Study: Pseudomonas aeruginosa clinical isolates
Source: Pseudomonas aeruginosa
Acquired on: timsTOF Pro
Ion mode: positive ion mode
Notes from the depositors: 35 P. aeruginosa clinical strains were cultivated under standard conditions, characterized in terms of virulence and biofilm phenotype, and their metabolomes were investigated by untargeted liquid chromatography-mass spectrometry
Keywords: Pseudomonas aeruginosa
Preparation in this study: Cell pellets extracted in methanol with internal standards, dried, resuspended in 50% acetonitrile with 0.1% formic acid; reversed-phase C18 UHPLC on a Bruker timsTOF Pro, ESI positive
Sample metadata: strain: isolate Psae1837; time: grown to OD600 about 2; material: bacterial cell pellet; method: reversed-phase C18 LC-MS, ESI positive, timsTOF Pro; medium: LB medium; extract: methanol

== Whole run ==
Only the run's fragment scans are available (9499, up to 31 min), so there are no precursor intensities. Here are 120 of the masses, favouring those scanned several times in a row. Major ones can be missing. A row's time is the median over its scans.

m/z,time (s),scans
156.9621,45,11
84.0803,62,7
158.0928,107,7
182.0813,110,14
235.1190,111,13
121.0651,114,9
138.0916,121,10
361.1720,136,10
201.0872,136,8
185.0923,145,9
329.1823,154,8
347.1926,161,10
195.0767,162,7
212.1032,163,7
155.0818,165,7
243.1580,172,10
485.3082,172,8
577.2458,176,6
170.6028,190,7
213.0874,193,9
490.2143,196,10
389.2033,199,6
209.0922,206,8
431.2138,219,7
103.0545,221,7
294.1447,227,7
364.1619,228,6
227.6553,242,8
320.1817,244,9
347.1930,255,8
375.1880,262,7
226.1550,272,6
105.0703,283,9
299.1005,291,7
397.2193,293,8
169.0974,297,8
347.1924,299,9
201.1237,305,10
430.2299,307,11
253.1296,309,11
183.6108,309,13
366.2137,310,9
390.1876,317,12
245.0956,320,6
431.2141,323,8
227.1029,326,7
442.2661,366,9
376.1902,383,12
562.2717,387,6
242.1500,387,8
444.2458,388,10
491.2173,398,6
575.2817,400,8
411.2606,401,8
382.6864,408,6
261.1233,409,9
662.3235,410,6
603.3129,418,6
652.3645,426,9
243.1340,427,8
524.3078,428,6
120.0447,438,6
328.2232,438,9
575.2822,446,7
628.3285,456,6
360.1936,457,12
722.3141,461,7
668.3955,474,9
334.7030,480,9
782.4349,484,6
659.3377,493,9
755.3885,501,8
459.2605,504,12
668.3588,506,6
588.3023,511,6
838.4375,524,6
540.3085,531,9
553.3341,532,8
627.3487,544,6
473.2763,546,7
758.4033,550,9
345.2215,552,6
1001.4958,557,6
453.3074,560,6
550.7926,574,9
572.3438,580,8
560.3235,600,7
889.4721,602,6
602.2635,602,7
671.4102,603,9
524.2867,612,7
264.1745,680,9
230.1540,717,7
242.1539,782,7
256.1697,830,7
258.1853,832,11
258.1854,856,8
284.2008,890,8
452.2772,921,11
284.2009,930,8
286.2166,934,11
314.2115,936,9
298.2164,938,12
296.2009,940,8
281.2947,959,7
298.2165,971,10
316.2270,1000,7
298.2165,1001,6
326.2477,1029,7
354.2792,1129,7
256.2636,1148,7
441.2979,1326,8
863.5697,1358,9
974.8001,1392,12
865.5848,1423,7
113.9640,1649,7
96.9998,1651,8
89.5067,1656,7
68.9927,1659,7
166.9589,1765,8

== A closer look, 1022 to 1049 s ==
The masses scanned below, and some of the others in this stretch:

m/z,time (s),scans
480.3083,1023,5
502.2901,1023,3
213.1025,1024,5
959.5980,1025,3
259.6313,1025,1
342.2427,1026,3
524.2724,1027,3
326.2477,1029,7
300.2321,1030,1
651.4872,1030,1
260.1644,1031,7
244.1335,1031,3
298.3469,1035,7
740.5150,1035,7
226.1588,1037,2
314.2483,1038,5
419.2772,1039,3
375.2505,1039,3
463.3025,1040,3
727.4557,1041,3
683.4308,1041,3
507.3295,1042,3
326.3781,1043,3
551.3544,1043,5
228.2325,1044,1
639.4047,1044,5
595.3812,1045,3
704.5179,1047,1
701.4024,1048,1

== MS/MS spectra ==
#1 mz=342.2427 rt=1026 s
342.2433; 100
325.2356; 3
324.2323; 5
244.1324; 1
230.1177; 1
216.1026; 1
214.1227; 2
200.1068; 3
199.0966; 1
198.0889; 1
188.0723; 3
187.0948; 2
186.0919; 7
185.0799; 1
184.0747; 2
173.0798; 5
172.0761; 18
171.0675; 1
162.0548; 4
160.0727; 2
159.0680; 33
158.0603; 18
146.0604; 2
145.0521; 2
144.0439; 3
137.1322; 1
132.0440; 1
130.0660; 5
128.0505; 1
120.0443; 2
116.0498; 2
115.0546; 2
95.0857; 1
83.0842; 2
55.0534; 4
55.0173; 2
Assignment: C22H32NO2+; most likely C22H31NO2 as [M+H]+. No structure assigned.
Fragment ions: 55.0173 C3H3O+; 55.0534 C4H7+; 95.0857 C7H11+; 115.0546 C9H7+; 116.0498 C8H6N+; 120.0443 C7H6NO+; 130.0660 C9H8N+; 132.0440 C8H6NO+; 144.0439 C9H6NO+; 146.0604 C9H8NO+; 158.0603 C10H8NO+; 159.0680 C10H9NO+•; 162.0548 C9H8NO2+; 172.0761 C11H10NO+; 186.0919 C12H12NO+; 200.1068 C13H14NO+; 214.1227 C14H16NO+; 324.2323 C22H30NO+ loss of H2O; 342.2433 C22H32NO2+ (precursor)

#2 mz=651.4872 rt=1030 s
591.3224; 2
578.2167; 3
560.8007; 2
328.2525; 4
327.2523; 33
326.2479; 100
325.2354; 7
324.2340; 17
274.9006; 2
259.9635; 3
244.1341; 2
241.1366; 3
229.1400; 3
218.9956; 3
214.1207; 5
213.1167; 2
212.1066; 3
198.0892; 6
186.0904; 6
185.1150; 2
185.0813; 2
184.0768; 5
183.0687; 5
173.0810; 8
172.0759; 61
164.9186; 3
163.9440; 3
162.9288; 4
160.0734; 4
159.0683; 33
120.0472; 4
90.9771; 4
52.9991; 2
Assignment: Ion formula C44H63N2O2+; adduct and structure open.
Fragment ions: 159.0683 C10H9NO+•; 172.0759 C11H10NO+; 184.0768 C12H10NO+; 324.2340 C22H30NO+; 326.2479 C22H32NO+

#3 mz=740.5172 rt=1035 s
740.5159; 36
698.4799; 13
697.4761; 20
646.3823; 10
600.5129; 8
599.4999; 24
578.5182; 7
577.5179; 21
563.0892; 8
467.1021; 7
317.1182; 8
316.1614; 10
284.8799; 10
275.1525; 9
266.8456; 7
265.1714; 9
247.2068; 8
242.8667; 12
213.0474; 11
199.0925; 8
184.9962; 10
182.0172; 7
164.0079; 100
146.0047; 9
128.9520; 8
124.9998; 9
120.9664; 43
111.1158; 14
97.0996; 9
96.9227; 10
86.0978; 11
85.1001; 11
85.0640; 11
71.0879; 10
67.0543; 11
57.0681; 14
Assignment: Tentatively the lipid PE 34:1 (C39H76NO8P, [M+Na]+). This ion alone may not settle the call.
Fragment ions: 67.0543 C5H7+; 85.0640 C5H9O+; 164.0079 C2H8NNaO4P+; 247.2068 C17H27O+; 599.4999 C37H68NaO4+; 600.5129 C35H71NO4P+; 697.4761 C37H71NaO8P+ loss of C2H5N; 740.5159 C39H76NNaO8P+ (precursor)

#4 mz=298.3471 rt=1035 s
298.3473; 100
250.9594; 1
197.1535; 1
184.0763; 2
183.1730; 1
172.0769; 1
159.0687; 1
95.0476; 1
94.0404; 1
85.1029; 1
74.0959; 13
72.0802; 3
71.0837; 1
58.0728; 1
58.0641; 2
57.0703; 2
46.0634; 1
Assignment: Ion formula C20H44N+; adduct and structure open. A better scan would help confirm this.
Fragment ions: 57.0703 C4H9+; 72.0802 C4H10N+; 74.0959 C4H12N+; 298.3473 C20H44N+ (precursor)

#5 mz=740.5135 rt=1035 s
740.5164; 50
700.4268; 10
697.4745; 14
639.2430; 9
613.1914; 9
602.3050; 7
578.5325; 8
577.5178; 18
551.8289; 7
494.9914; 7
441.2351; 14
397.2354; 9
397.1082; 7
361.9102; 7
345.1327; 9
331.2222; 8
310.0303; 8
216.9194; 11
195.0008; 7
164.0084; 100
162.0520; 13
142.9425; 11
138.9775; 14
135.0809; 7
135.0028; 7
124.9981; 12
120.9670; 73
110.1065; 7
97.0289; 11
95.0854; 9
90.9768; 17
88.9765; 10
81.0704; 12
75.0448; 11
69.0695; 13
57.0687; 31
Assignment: Small ions: 135.0809 C9H11O+, 97.0289 C5H5O2+, 95.0854 C7H11+, 81.0704 C6H9+, 75.0448 C3H7O2+, 69.0695 C5H9+.

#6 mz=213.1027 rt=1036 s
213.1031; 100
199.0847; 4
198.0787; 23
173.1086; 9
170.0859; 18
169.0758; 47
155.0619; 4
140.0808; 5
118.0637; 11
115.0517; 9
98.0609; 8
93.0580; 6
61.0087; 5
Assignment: C13H13N2O+; most likely C13H12N2O as [M+H]+. No structure assigned. A better scan would help confirm this.
Ranked candidates for C13H12N2O [M+H]+: Harmine, COc1ccc2c(c1)[nH]c1c(C)nccc12: 0.39; 6-Methoxyharman, COc1ccc2[nH]c3c(C)nccc3c2c1: 0.07; 7-methoxy-1-methyl-2H-pyrido[3,4-b]indole, COc1ccc2c3cc[nH]c(C)c-3nc2c1: 0.04; something else: 0.50
Fragment ions: 93.0580 C6H7N+•; 98.0609 C5H8NO+; 169.0758 C11H9N2+ loss of C2H4O; 198.0787 C12H10N2O+•; 213.1031 C13H13N2O+ (precursor)

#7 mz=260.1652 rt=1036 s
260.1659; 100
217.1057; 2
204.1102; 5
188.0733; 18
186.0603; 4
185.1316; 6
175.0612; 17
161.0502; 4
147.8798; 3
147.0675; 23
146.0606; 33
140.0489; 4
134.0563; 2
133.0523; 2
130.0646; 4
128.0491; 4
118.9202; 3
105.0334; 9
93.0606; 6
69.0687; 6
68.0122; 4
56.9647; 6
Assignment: Ion formula C16H22NO2+; adduct and structure open. A better scan would help confirm this.

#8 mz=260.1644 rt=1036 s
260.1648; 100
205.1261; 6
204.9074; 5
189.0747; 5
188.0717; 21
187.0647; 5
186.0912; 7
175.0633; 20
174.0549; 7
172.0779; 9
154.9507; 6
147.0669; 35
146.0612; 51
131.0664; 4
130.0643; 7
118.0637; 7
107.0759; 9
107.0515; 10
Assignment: [M+H]+ of C16H21NO2; a weak lead is 2-heptyl-3-hydroxy-4(1H)-Quinolone, CCCCCCCc1nc2ccccc2c(O)c1O or something close to it. A better scan would help confirm this.
Ranked candidates for C16H21NO2 [M+H]+: 2-heptyl-3-hydroxy-4(1H)-Quinolone, CCCCCCCc1nc2ccccc2c(O)c1O: 0.37; something else: 0.63
Fragment ions: 146.0612 C9H8NO+; 174.0549 C10H8NO2+ loss of C6H14; 175.0633 C10H9NO2+•; 186.0912 C12H12NO+ loss of C4H10O; 188.0717 C11H10NO2+ loss of C5H12; 260.1648 C16H22NO2+ (precursor)

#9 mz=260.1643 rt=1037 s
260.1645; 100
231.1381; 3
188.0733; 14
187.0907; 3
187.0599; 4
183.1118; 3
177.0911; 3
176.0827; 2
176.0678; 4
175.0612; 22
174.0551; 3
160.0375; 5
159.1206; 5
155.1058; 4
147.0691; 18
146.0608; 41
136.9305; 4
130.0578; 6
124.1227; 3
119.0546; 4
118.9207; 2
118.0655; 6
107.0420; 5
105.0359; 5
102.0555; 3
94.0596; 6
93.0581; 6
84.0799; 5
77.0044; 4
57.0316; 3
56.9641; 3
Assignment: [M+H]+ of C16H21NO2; a weak lead is 2-heptyl-3-hydroxy-4(1H)-Quinolone, CCCCCCCc1nc2ccccc2c(O)c1O or something close to it.

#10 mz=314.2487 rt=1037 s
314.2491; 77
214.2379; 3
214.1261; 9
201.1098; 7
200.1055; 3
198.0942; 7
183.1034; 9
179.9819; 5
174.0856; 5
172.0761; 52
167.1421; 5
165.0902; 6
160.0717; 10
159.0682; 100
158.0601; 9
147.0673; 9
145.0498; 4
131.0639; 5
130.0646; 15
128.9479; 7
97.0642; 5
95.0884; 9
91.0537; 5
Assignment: C21H32NO+; most likely C21H31NO as [M+H]+. No structure assigned. A better scan would help confirm this.
Fragment ions: 91.0537 C7H7+; 97.0642 C6H9O+; 130.0646 C9H8N+; 158.0601 C10H8NO+; 159.0682 C10H9NO+•; 172.0761 C11H10NO+; 314.2491 C21H32NO+ (precursor)

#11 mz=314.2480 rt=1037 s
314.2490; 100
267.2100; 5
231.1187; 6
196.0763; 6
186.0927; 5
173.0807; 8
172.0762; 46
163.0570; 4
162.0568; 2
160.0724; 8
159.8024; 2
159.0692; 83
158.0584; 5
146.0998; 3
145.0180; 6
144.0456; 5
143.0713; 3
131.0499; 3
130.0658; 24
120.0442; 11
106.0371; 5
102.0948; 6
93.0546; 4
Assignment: Ion formula C21H32NO+; adduct and structure open. A better scan would help confirm this.

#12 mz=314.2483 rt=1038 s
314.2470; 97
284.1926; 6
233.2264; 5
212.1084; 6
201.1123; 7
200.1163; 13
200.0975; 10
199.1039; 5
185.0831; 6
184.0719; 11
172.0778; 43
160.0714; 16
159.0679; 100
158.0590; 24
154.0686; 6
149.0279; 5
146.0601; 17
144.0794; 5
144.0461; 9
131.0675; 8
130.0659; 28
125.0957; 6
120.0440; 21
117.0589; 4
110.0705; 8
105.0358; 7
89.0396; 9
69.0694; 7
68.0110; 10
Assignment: C21H32NO+; most likely C21H31NO as [M+H]+. No structure assigned. Class: Quinolines and derivatives. A better scan would help confirm this.
Ranked candidates for C21H31NO [M+H]+: 2-Dodecyl-1H-quinolin-4-one, CCCCCCCCCCCCc1cc(=O)c2ccccc2[nH]1: 0.31; something else: 0.69
Fragment ions: 69.0694 C5H9+; 89.0396 C7H5+; 120.0440 C7H6NO+; 125.0957 C8H13O+; 130.0659 C9H8N+; 146.0601 C9H8NO+; 159.0679 C10H9NO+•; 233.2264 C17H29+ loss of C4H3NO; 314.2470 C21H32NO+ (precursor)

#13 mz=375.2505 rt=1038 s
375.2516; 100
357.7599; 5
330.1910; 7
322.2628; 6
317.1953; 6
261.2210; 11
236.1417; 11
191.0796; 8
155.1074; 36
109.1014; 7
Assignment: Small ions: 155.1074 C9H15O2+, 109.1014 C8H13+.

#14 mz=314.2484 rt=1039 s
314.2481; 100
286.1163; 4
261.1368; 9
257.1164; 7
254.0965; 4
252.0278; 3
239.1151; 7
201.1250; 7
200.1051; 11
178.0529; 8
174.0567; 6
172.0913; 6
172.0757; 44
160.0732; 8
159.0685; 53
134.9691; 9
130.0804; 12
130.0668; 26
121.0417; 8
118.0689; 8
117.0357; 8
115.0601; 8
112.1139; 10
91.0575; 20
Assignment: [M+H]+ of C21H31NO; a weak lead is 2-Dodecyl-1H-quinolin-4-one, CCCCCCCCCCCCc1cc(=O)c2ccccc2[nH]1 or something close to it.

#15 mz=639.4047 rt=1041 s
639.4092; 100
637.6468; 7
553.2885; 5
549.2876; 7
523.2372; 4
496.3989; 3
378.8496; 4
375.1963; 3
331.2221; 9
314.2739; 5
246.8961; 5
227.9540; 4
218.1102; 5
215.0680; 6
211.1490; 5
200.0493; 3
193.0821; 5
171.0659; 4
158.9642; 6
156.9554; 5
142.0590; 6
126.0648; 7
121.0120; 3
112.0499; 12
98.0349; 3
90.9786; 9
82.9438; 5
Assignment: Best ion formula, uncertain: C33H60NaO10+. A better scan would help confirm this.

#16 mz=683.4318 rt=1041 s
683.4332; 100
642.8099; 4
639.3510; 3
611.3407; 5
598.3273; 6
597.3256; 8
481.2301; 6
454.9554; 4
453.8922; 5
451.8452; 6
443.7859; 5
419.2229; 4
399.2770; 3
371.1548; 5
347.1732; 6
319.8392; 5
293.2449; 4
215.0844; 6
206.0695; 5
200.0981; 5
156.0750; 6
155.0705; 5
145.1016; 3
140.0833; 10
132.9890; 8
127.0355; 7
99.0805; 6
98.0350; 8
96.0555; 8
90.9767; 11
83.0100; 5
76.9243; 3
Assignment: Small ions: 155.0705 C8H11O3+, 145.1016 C11H13+, 99.0805 C6H11O+, 98.0350 C3H4N3O+, 96.0555 C4H6N3+.

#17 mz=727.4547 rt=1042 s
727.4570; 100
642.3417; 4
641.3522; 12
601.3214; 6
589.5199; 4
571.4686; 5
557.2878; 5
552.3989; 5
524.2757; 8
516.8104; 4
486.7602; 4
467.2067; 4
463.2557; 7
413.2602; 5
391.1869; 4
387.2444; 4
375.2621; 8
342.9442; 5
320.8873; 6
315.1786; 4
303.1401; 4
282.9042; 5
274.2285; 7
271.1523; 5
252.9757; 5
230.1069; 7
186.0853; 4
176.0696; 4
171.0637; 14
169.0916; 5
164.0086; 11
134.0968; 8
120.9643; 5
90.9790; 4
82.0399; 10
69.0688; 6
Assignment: Small ions: 134.0968 C9H12N+, 82.0399 C3H4N3+.

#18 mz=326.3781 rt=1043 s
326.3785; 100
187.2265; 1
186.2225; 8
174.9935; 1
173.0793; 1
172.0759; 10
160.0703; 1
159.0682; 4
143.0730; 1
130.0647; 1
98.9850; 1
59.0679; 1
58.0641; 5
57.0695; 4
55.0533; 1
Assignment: Ion formula C22H48N+; adduct and structure open.

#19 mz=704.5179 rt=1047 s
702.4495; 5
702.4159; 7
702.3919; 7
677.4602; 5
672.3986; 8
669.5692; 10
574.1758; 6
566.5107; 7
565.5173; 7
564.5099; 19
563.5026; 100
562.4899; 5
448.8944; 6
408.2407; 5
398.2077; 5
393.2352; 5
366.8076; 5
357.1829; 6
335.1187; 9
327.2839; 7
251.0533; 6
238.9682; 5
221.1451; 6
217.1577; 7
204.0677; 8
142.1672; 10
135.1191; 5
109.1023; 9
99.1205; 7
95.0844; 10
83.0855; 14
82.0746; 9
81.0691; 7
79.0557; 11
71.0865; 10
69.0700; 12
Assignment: Small ions: 83.0855 C6H11+, 69.0700 C5H9+.

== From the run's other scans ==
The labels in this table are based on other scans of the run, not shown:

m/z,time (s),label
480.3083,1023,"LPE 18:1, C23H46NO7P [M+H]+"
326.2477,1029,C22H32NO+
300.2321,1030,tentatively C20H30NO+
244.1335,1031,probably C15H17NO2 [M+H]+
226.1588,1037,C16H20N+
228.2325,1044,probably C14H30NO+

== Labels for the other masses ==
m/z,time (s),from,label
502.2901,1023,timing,probably [M+Na]+ of the molecule that gives 480.3083 (LPE 18:1)
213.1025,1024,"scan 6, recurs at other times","probably C13H12N2O [M+H]+ (perhaps background, or a peak's tail)"
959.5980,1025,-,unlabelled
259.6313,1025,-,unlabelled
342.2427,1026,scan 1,probably C22H31NO2 [M+H]+
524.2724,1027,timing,probably [M+2Na-H]+ of the molecule that gives 480.3083 (LPE 18:1)
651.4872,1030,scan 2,C44H63N2O2+
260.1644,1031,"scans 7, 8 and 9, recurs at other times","tentatively 2-heptyl-3-hydroxy-4(1H)-Quinolone or an isomer, C16H21NO2 [M+H]+ (perhaps background, or a peak's tail)"
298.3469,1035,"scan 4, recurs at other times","probably C20H44N+ (perhaps background, or a peak's tail)"
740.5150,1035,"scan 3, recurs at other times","tentatively PE 34:1, C39H76NO8P [M+Na]+ (perhaps background, or a peak's tail)"
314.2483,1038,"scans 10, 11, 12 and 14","tentatively 2-Dodecyl-1H-quinolin-4-one or an isomer, C21H31NO [M+H]+"
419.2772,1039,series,"likely an ethoxylated polymer, one of a series 44.026 Da apart in neutral mass"
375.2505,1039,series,"likely an ethoxylated polymer, one of a series 44.026 Da apart in neutral mass"
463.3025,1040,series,"likely an ethoxylated polymer, one of a series 44.026 Da apart in neutral mass"
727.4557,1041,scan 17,unlabelled
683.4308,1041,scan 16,unlabelled
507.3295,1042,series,"likely an ethoxylated polymer, one of a series 44.026 Da apart in neutral mass"
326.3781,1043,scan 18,probably C22H48N+
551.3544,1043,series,"likely an ethoxylated polymer, one of a series 44.026 Da apart in neutral mass"
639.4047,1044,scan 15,tentatively C33H60NaO10+
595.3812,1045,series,"likely an ethoxylated polymer, one of a series 44.026 Da apart in neutral mass"
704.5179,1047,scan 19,unlabelled
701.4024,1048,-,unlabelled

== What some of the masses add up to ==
- At 1023 s, 3 masses probably come from one molecule, LPE 18:1 (C23H46NO7P): 480.3083 [M+H]+, 502.2901 [M+Na]+ and 524.2724 [M+2Na-H]+.